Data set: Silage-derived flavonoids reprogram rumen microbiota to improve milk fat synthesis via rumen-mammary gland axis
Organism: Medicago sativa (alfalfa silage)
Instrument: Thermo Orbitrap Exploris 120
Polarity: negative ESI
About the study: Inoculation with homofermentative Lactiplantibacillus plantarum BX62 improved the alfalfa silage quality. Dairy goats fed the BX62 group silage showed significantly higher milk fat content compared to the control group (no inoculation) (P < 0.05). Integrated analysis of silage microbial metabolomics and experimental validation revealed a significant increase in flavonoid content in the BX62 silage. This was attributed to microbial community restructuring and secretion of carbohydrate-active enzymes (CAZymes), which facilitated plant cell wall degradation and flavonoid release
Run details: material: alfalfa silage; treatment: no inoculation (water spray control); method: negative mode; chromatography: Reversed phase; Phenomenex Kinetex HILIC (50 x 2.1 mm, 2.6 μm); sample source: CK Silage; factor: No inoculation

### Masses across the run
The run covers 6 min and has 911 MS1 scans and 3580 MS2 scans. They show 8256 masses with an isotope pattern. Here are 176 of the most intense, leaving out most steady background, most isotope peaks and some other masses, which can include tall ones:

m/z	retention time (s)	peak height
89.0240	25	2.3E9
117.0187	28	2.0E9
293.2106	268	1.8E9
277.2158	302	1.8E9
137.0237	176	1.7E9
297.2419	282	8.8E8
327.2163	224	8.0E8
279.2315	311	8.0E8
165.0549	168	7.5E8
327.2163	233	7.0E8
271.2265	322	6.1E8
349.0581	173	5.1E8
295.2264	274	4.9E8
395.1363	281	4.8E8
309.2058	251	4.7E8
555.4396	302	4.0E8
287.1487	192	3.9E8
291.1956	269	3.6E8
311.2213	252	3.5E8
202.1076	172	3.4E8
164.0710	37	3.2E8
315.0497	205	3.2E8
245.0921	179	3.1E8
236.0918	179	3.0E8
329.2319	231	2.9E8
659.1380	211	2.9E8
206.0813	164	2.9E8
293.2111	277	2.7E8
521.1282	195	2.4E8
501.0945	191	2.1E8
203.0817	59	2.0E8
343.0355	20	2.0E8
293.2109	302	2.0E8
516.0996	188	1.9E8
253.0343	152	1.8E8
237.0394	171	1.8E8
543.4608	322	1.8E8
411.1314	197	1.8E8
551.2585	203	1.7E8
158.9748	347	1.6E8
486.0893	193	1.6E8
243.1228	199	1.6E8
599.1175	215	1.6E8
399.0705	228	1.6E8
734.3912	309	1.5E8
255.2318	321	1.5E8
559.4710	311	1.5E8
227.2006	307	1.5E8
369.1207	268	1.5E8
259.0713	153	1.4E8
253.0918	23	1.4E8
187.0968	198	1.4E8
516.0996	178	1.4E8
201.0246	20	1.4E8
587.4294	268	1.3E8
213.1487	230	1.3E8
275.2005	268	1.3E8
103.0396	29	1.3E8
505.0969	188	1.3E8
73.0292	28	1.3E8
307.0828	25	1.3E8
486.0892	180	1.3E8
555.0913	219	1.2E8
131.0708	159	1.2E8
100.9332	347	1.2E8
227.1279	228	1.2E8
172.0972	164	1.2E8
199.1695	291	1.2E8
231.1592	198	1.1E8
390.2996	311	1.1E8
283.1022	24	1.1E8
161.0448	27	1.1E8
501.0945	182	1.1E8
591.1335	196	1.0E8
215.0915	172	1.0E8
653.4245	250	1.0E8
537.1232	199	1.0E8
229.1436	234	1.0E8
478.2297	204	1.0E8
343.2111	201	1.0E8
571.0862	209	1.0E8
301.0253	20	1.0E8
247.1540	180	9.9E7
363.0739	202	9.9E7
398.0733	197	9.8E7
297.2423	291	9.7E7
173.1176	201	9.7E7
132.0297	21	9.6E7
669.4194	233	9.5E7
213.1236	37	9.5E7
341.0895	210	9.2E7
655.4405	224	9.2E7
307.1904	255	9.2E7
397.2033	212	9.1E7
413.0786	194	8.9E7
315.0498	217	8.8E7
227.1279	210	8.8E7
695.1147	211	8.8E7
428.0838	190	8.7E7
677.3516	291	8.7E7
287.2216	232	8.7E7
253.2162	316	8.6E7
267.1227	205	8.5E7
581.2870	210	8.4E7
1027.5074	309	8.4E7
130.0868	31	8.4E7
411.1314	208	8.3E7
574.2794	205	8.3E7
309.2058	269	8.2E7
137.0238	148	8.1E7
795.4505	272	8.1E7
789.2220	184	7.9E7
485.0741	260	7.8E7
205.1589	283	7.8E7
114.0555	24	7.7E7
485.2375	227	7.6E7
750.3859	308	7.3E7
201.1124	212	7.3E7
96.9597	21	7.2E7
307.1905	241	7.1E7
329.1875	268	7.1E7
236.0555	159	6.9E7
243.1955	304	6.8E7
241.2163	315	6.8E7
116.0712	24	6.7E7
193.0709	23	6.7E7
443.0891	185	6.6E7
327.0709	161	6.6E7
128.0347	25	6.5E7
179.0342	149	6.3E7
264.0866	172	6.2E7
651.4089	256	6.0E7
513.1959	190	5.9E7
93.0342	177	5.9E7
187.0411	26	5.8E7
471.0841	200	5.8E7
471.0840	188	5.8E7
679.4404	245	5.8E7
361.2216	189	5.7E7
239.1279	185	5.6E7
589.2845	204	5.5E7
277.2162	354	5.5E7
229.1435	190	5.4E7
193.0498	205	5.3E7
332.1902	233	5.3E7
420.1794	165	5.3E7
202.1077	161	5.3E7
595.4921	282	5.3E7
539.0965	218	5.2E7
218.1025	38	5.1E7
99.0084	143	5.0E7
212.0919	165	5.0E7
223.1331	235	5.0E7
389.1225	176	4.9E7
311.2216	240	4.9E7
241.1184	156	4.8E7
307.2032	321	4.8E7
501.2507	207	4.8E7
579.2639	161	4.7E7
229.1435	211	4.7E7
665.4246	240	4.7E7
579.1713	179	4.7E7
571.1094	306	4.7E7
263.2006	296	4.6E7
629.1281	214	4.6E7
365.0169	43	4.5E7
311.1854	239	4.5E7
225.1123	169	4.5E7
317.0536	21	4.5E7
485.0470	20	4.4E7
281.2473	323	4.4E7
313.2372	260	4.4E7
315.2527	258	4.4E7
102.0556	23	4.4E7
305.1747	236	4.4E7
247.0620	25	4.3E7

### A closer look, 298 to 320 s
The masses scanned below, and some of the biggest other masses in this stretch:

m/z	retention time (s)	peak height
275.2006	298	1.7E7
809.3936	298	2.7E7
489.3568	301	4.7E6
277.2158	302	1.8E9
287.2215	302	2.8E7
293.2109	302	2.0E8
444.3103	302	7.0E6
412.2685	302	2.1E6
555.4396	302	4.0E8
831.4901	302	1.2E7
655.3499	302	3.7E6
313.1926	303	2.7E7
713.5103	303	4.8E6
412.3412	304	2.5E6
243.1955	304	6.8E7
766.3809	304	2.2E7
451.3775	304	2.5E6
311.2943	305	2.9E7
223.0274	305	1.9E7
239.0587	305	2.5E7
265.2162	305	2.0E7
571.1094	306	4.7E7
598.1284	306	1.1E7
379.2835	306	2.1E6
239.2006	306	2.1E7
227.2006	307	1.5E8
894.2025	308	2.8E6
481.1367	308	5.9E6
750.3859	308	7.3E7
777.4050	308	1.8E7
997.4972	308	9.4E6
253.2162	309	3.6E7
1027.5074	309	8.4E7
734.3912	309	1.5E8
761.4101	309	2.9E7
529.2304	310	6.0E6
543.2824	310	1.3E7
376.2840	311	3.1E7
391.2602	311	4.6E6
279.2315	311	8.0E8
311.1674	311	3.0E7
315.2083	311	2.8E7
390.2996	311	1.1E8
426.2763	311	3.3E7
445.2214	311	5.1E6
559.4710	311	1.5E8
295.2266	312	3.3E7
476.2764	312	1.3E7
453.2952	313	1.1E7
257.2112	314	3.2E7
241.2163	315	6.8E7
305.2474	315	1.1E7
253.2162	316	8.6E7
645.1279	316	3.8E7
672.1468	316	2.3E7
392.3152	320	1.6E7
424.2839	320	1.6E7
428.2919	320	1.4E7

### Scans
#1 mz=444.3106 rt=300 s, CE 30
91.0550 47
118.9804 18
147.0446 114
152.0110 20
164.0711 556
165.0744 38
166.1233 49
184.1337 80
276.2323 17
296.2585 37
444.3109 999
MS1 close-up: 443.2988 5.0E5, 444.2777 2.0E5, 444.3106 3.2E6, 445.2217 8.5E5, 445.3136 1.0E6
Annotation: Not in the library, but it fragments like FA 18:1 amide of phenylalanine offset by +15.9949 = +O. That gives C27H43NO4 ([M-H]-). The link is tentative.
Annotated peaks:
- m/z 444.3109 precursor
- m/z 296.2585 C18H34NO2- (loss of C9H8O2)
- m/z 164.0711 C9H10NO2-
- m/z 147.0446 C9H7O2-
- m/z 91.0550 C7H7-

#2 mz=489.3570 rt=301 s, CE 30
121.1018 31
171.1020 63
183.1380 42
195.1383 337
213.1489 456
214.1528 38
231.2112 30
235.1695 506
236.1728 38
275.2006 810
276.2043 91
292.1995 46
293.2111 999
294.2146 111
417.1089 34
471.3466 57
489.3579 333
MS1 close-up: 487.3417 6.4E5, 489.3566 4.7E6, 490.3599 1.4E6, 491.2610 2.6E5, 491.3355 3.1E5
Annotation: Composition C30H49O5-; not identified further. (p = 0.98).
Annotated peaks:
- m/z 489.3579 precursor
- m/z 471.3466 C30H47O4- (loss of H2O)
- m/z 293.2111 C18H29O3- (loss of C12H20O2)
- m/z 275.2006 C18H27O2-
- m/z 235.1695 C15H23O2-
- m/z 213.1489 C12H21O3-
- m/z 195.1383 C12H19O2-
- m/z 183.1380 C11H19O2-
- m/z 171.1020 C9H15O3-

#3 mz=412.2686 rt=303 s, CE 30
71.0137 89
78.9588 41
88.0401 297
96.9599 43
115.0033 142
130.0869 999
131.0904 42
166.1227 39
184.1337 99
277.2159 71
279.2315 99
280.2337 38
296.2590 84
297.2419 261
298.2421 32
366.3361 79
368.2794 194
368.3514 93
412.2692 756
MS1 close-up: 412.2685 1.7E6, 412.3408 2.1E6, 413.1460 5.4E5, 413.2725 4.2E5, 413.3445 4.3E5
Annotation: Likely formula C22H39NO6 ([M-H]-, ion C22H38NO6-). (p = 0.97). Likely class: Carboxylic acids and derivatives.
Annotated peaks:
- m/z 412.2692 precursor
- m/z 368.2794 C21H38NO4- (loss of CO2)
- m/z 297.2419 C18H33O3- (loss of C4H5NO3)
- m/z 296.2590 C18H34NO2- (loss of C4H4O4)
- m/z 279.2315 C18H31O2- (loss of C4H7NO4)
- m/z 277.2159 C18H29O2- (loss of C4H9NO4)
- m/z 184.1337 C10H18NO2-
- m/z 130.0869 C6H12NO2-
- m/z 115.0033 C4H3O4-
- m/z 88.0401 C3H6NO2-
- m/z 71.0137 C3H3O2-

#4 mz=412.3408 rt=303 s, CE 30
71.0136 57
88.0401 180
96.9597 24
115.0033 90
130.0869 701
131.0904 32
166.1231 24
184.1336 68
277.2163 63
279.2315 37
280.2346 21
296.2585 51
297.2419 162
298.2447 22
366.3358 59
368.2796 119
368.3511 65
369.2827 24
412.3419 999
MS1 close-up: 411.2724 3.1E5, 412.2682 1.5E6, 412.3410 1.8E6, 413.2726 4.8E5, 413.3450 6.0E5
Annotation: Composition C24H46NO4-; not identified further. (p = 1.00). Likely class: Carboxylic acids and derivatives.
Annotated peaks:
- m/z 412.3419 precursor
- m/z 368.3511 C23H46NO2- (loss of CO2)
- m/z 368.2796 C21H38NO4- (loss of C3H8)
- m/z 366.3358 C23H44NO2- (loss of CH2O2)
- m/z 297.2419 C18H33O3- (loss of C6H13NO)
- m/z 296.2585 C18H34NO2- (loss of C6H12O2)
- m/z 279.2315 C18H31O2- (loss of C6H15NO2)
- m/z 184.1336 C10H18NO2-
- m/z 130.0869 C6H12NO2-
- m/z 115.0033 C4H3O4-
- m/z 88.0401 C3H6NO2-
- m/z 71.0136 C3H3O2-

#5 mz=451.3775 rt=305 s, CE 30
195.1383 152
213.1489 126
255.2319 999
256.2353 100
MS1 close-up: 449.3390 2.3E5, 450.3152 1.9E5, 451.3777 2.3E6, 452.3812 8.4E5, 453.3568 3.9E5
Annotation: Likely formula C28H52O4 ([M-H]-, ion C28H51O4-). (p = 0.98).
Chance of each structure for C28H52O4 [M-H]-:
- 0.06 CCCC=CC(CCCCCC(=O)O)OC(=O)CCCCCCCCCCCCCCC (in silico)
- 0.04 CCCCCCC=CCC(CC(=O)O)OC(=O)CCCCCCCCCCCCCCC (in silico)
- 0.90 not listed
Annotated peaks:
- m/z 255.2319 C16H31O2- (loss of C12H20O2)
- m/z 213.1489 C12H21O3-
- m/z 195.1383 C12H19O2-

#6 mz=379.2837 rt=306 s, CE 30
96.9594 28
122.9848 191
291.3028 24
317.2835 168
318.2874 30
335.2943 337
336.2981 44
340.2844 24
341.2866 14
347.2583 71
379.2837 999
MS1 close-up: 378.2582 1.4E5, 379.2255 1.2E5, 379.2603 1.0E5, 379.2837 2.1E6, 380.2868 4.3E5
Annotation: Likely formula C23H40O4 ([M-H]-, ion C23H39O4-). (p = 0.91).
Annotated peaks:
- m/z 379.2837 precursor
- m/z 347.2583 C22H35O3- (loss of CH4O)
- m/z 335.2943 C22H39O2- (loss of CO2)
- m/z 317.2835 C22H37O- (loss of CH2O3)

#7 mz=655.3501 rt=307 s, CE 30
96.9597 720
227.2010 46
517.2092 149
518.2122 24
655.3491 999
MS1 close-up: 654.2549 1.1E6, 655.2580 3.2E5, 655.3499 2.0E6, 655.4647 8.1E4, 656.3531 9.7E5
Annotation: Candidate ion formulas, none certain: C34H55O10S-, score 0.51. Top candidate: [M-H]- of C34H56O10S. Assuming C34H55O10S-: fragments: 517.2092 C24H37O10S-, 227.2010 C14H27O2-, 96.9597 HO4S-.

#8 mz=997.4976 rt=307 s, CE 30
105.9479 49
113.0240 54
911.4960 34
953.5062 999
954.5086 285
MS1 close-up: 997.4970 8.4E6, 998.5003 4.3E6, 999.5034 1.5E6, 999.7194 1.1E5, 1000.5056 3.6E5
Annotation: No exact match. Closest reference: 3-(4'O-Malonyl)Rha(1-2)Gal(1-2)GluA-Soyasaponenol B( NMR), CC1OC(OC2C(OC3C(OC4CCC5(C)C(CCC6(C)C5CC=C5C7CC(C)(C)CC(O)C7(C)CCC56C)C4(C)CO)OC(C(=O)O)C(O)C3O)OC(CO)C(O)C2O)C(O)C(O)C1OC(=O)CC(=O)O ([M-H]- 1027.5119), shifted by -30.0106 (-CH2O). Likely C50H78O20, observed as [M-H]-. The link is tentative.
Annotated peaks:
- m/z 953.5062 C49H77O18- (loss of CO2)
- m/z 911.4960 C47H75O17- (loss of C3H2O3)
- m/z 113.0240 C5H5O3-

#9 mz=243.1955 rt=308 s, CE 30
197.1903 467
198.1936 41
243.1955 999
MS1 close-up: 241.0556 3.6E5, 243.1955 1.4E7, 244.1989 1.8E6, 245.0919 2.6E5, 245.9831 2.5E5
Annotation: Composition C14H27O3-; not identified further. (p = 1.00). Likely class: Fatty Acyls.
Annotated peaks:
- m/z 243.1955 precursor
- m/z 197.1903 C13H25O- (loss of CH2O2)

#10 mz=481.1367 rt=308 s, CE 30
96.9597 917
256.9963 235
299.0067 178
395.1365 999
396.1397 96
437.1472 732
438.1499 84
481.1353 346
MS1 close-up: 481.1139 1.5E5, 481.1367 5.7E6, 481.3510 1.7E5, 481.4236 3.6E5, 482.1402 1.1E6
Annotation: Likely formula C19H30O12S ([M-H]-, ion C19H29O12S-). (p = 0.95).
Annotated peaks:
- m/z 481.1353 precursor
- m/z 437.1472 C18H29O10S- (loss of CO2)
- m/z 395.1365 C16H27O9S- (loss of C3H2O3)
- m/z 299.0067 C8H11O10S- (loss of C11H18O2)
- m/z 256.9963 C6H9O9S-
- m/z 96.9597 HO4S-

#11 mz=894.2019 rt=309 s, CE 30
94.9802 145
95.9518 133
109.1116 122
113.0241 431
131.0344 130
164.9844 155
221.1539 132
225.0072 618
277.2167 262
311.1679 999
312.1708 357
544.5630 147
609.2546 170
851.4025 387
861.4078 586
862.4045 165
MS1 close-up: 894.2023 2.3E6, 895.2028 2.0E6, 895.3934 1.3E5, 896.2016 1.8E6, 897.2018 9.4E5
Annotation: Small ions: 131.0344 C5H7O4-, 113.0241 C5H5O3-. Often a marker: 113.0241 (hexuronic acid or hexose fragment); isomers are possible.

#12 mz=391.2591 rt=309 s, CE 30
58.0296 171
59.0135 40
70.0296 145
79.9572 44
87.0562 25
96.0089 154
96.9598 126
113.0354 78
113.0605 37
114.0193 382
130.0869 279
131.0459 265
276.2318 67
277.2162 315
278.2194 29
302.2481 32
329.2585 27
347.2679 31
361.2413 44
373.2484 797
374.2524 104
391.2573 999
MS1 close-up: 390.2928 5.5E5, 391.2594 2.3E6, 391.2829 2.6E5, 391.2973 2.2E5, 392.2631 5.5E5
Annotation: Likely formula C22H36N2O4 ([M-H]-, ion C22H35N2O4-). (p = 0.97). Likely class: Carboxylic acids and derivatives.
Annotated peaks:
- m/z 391.2573 precursor
- m/z 373.2484 C22H33N2O3- (loss of H2O)
- m/z 302.2481 C20H32NO- (loss of C2H3NO3)
- m/z 277.2162 C18H29O2- (loss of C4H6N2O2)
- m/z 276.2318 C18H30NO- (loss of C4H5NO3)
- m/z 131.0459 C4H7N2O3-
- m/z 130.0869 C6H12NO2-
- m/z 114.0193 C4H4NO3-
- m/z 113.0605 C6H9O2-
- m/z 113.0354 C4H5N2O2-
- m/z 96.0089 C4H2NO2-
- m/z 70.0296 C3H4NO-
- m/z 59.0135 C2H3O2-
- m/z 58.0296 C2H4NO-

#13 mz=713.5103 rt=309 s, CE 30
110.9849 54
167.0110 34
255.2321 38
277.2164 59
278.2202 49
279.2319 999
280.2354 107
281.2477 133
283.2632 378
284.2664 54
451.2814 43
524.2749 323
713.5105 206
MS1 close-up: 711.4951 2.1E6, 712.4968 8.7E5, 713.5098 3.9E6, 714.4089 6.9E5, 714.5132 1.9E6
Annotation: [M-H]- of C40H75O8P; a weak lead is CCCCCC=CCC=CCCCCCCCC(=O)OC(COC(=O)CCCCCCCCCCCCCCCCC)COP(=O)(O)OC or something close to it. (p = 0.57). Likely class: Glycerophospholipids.
Annotated peaks:
- m/z 713.5105 precursor
- m/z 451.2814 C22H44O7P-
- m/z 283.2632 C18H35O2-
- m/z 281.2477 C18H33O2-
- m/z 279.2319 C18H31O2-
- m/z 277.2164 C18H29O2-
- m/z 110.9849 CH4O4P-

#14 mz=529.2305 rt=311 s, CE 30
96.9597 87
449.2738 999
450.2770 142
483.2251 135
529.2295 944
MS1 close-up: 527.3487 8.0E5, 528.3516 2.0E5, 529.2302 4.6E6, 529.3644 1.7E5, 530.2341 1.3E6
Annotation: Composition C22H41O12S-; not identified further. (p = 0.95).
Annotated peaks:
- m/z 529.2295 precursor
- m/z 483.2251 C21H39O10S- (loss of CH2O2)
- m/z 449.2738 C22H41O9- (loss of SO3)
- m/z 96.9597 HO4S-

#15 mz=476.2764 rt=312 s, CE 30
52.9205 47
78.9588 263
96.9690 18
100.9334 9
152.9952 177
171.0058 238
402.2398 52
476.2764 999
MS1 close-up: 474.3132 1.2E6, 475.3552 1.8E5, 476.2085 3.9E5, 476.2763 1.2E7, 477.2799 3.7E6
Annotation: Composition C23H43NO7P-; not identified further. (p = 0.97). Likely class: Glycerophospholipids.
Annotated peaks:
- m/z 476.2764 precursor
- m/z 402.2398 C20H37NO5P- (loss of C3H6O2)
- m/z 171.0058 C3H8O6P-
- m/z 152.9952 C3H6O5P-
- m/z 96.9690 H2O4P-
- m/z 78.9588 O3P-

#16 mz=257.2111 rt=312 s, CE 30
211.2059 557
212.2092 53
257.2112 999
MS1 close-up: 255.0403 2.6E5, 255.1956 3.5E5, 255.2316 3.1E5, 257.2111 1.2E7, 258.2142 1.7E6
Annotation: Composition C15H29O3-; not identified further. (p = 1.00). Likely class: Fatty Acyls.
Annotated peaks:
- m/z 257.2112 precursor
- m/z 211.2059 C14H27O- (loss of CH2O2)

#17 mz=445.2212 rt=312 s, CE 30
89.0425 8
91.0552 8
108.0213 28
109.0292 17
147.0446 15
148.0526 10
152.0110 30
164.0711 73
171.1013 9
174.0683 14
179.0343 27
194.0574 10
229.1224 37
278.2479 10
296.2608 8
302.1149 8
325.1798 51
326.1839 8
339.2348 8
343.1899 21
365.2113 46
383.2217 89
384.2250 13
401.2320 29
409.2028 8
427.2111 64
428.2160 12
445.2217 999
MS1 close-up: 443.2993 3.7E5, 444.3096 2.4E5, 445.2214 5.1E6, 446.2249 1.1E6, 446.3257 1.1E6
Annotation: Likely formula C25H34O7 ([M-H]-, ion C25H33O7-). (p = 0.97).
Annotated peaks:
- m/z 445.2217 precursor
- m/z 427.2111 C25H31O6- (loss of H2O)
- m/z 401.2320 C24H33O5- (loss of CO2)
- m/z 383.2217 C24H31O4- (loss of CH2O3)
- m/z 365.2113 C24H29O3- (loss of CH4O4)
- m/z 343.1899 C21H27O4- (loss of C4H6O3)
- m/z 325.1798 C21H25O3- (loss of C4H8O4)
- m/z 229.1224 C15H17O2-
- m/z 194.0574 C10H10O4-•
- m/z 179.0343 C9H7O4-
- m/z 174.0683 C11H10O2-•
- m/z 171.1013 C9H15O3-
- m/z 152.0110 C7H4O4-•
- m/z 148.0526 C9H8O2-•
- m/z 147.0446 C9H7O2-
- m/z 109.0292 C6H5O2-
- m/z 108.0213 C6H4O2-•
- m/z 91.0552 C7H7-

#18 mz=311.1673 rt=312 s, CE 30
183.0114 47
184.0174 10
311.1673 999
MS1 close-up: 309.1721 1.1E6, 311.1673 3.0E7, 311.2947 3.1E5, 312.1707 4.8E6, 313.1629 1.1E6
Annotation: [M-H]- of C17H28O3S; a weak lead is 4-undecan-3-ylbenzenesulfonic acid, CCCCCCCCC(CC)c1ccc(S(=O)(=O)O)cc1 or something close to it. (p = 0.51). Likely class: Benzene and substituted derivatives.
Chance of each structure for C17H28O3S [M-H]-:
- 0.15 4-undecan-3-ylbenzenesulfonic acid, CCCCCCCCC(CC)c1ccc(S(=O)(=O)O)cc1
- 0.08 4-undecan-2-ylbenzenesulfonic acid, CCCCCCCCCC(C)c1ccc(S(=O)(=O)O)cc1
- 0.03 C11-LAS, CCCCCCC(CCCC)c1ccc(S(=O)(=O)O)cc1
- 0.74 not listed
Annotated peaks:
- m/z 311.1673 precursor
- m/z 183.0114 C8H7O3S- (loss of C9H20)

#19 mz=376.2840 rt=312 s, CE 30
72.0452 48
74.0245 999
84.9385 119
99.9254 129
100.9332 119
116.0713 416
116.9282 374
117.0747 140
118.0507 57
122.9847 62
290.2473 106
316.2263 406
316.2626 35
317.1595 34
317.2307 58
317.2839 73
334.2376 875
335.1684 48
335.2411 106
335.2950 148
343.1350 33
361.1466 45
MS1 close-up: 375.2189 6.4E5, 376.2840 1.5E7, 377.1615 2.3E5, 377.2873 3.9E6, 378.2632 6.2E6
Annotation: Likely formula C23H39NO3 ([M-H]-, ion C23H38NO3-). (p = 0.84).
Annotated peaks:
- m/z 334.2376 C20H32NO3- (loss of C3H6)
- m/z 317.2839 C22H37O- (loss of CHNO2)
- m/z 316.2263 C20H30NO2- (loss of C3H8O)
- m/z 290.2473 C19H32NO- (loss of C4H6O2)
- m/z 118.0507 C4H8NO3-
- m/z 116.0713 C5H10NO2-
- m/z 74.0245 C2H4NO2-
- m/z 72.0452 C3H6NO-

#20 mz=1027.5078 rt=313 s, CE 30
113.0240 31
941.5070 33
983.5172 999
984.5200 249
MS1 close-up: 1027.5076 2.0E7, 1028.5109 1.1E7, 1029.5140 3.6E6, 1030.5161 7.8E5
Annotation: Likely formula C51H80O21 ([M-H]-, ion C51H79O21-). (p = 0.98). Likely class: Prenol lipids.
Chance of each structure for C51H80O21 [M-H]-:
- 0.16 3-(4'O-Malonyl)Rha(1-2)Gal(1-2)GluA-Soyasaponenol B( NMR), CC1OC(OC2C(OC3C(OC4CCC5(C)C(CCC6(C)C5CC=C5C7CC(C)(C)CC(O)C7(C)CCC56C)C4(C)CO)OC(C(=O)O)C(O)C3O)OC(CO)C(O)C2O)C(O)C(O)C1OC(=O)CC(=O)O
- 0.06 CC1OC(OC2CCC3(C)C(CCC4(C)C3C=CC35OCC6(CCC(C)(C)CC63)C(O)CC45C)C2(C)CO)C(OC2OC(COC(=O)CC(=O)O)C(O)C(O)C2O)C(OC2OC(CO)C(O)C(O)C2O)C1O
- 0.78 not listed
Annotated peaks:
- m/z 983.5172 C50H79O19- (loss of CO2)

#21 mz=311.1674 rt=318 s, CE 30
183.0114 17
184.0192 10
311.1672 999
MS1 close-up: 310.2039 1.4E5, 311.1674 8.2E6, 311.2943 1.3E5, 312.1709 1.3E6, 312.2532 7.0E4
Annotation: Likely formula C17H28O3S ([M-H]-, ion C17H27O3S-). (p = 1.00).
Chance of each structure for C17H28O3S [M-H]-:
- 0.19 4-undecan-2-ylbenzenesulfonic acid, CCCCCCCCCC(C)c1ccc(S(=O)(=O)O)cc1
- 0.81 not listed
Annotated peaks:
- m/z 311.1672 precursor
- m/z 184.0192 C8H8O3S-•
- m/z 183.0114 C8H7O3S- (loss of C9H20)

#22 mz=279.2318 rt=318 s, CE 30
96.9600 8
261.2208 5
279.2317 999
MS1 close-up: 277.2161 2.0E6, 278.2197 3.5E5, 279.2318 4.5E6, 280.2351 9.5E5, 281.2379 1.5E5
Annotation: Tentative composition C18H31O2-. A better scan would help confirm this.

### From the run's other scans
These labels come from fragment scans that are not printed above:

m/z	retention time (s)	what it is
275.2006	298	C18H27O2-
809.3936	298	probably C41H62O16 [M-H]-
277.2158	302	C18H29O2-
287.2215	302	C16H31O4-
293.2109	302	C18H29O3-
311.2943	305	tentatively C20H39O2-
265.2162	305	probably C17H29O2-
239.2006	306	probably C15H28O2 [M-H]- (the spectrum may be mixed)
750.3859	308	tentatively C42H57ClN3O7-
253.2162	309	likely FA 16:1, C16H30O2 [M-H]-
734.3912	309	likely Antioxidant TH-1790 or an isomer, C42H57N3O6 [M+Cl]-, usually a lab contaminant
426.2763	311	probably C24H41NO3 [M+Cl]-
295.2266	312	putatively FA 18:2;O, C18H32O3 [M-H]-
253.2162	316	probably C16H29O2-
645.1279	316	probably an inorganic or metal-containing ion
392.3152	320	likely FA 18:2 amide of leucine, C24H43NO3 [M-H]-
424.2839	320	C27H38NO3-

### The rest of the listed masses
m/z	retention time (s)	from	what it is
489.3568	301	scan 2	C30H49O5-
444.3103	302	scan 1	probably C27H43NO4 [M-H]-
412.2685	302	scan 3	probably C22H39NO6 [M-H]-
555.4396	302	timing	probably [2M-H]- of the molecule that gives 277.2158 (C18H30O2)
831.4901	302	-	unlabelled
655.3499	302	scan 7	unlabelled
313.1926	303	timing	probably [M+Cl]- of the molecule that gives 277.2158 (C18H30O2)
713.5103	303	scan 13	tentatively CCCCCC=CCC=CCCCCCCCC(=O)OC(COC(=O)CCCCCCCCCCCCCCCCC)COP(=O)(O)OC or an isomer, C40H75O8P [M-H]-
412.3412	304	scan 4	C24H46NO4-
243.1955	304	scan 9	C14H27O3-
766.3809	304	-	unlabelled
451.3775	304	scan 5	probably C28H52O4 [M-H]-
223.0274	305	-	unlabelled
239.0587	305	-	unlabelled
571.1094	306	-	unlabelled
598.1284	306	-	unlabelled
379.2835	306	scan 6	probably C23H40O4 [M-H]-
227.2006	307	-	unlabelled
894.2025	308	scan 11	unlabelled
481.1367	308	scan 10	probably C19H30O12S [M-H]-
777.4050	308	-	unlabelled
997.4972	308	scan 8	probably C50H78O20 [M-H]-
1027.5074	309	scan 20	probably C51H80O21 [M-H]-
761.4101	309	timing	probably [M+NO3]- of the molecule that gives 734.3912 (likely Antioxidant TH-1790 or an isomer), usually a lab contaminant
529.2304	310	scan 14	C22H41O12S-
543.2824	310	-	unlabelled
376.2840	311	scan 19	probably C23H39NO3 [M-H]-
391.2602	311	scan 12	probably C22H36N2O4 [M-H]-
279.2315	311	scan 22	tentatively C18H31O2-, which with 315.2083 and 559.4710 fits [M-H]- of C18H32O2
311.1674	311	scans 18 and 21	tentatively 4-undecan-3-ylbenzenesulfonic acid or an isomer, C17H28O3S [M-H]-, usually a lab contaminant
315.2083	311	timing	probably [M+Cl]- of the molecule that gives 279.2315 (tentatively C18H32O2)
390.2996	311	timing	probably [M-H]- of the molecule that gives 426.2763 (C24H41NO3)
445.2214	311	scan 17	probably C25H34O7 [M-H]-
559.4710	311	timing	probably [2M-H]- of the molecule that gives 279.2315 (tentatively C18H32O2)
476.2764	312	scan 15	C23H43NO7P-
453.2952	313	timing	probably [M+NO3]- of the molecule that gives 426.2763 (C24H41NO3)
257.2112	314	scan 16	C15H29O3-
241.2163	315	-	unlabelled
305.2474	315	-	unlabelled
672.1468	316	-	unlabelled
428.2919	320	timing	probably [M+Cl]- of the molecule that gives 392.3152 (likely FA 18:2 amide of leucine)

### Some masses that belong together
- At 302 s, 3 masses probably come from one molecule, C18H30O2: 277.2158 [M-H]-, 313.1926 [M+Cl]- and 555.4396 [2M-H]-.
- At 309 s, 2 masses probably come from one molecule, likely Antioxidant TH-1790 or an isomer (C42H57N3O6), usually a lab contaminant: 734.3912 [M+Cl]- and 761.4101 [M+NO3]-.
- At 311 s, 3 masses probably come from one molecule, C24H41NO3: 426.2763 [M+Cl]-, 390.2996 [M-H]- and 453.2952 [M+NO3]-.
- At 311 s, 3 masses probably come from one molecule, C18H32O2: 279.2315 [M-H]-, 315.2083 [M+Cl]- and 559.4710 [2M-H]-.
- At 320 s, 2 masses probably come from one molecule, likely FA 18:2 amide of leucine (C24H43NO3): 392.3152 [M-H]- and 428.2919 [M+Cl]-.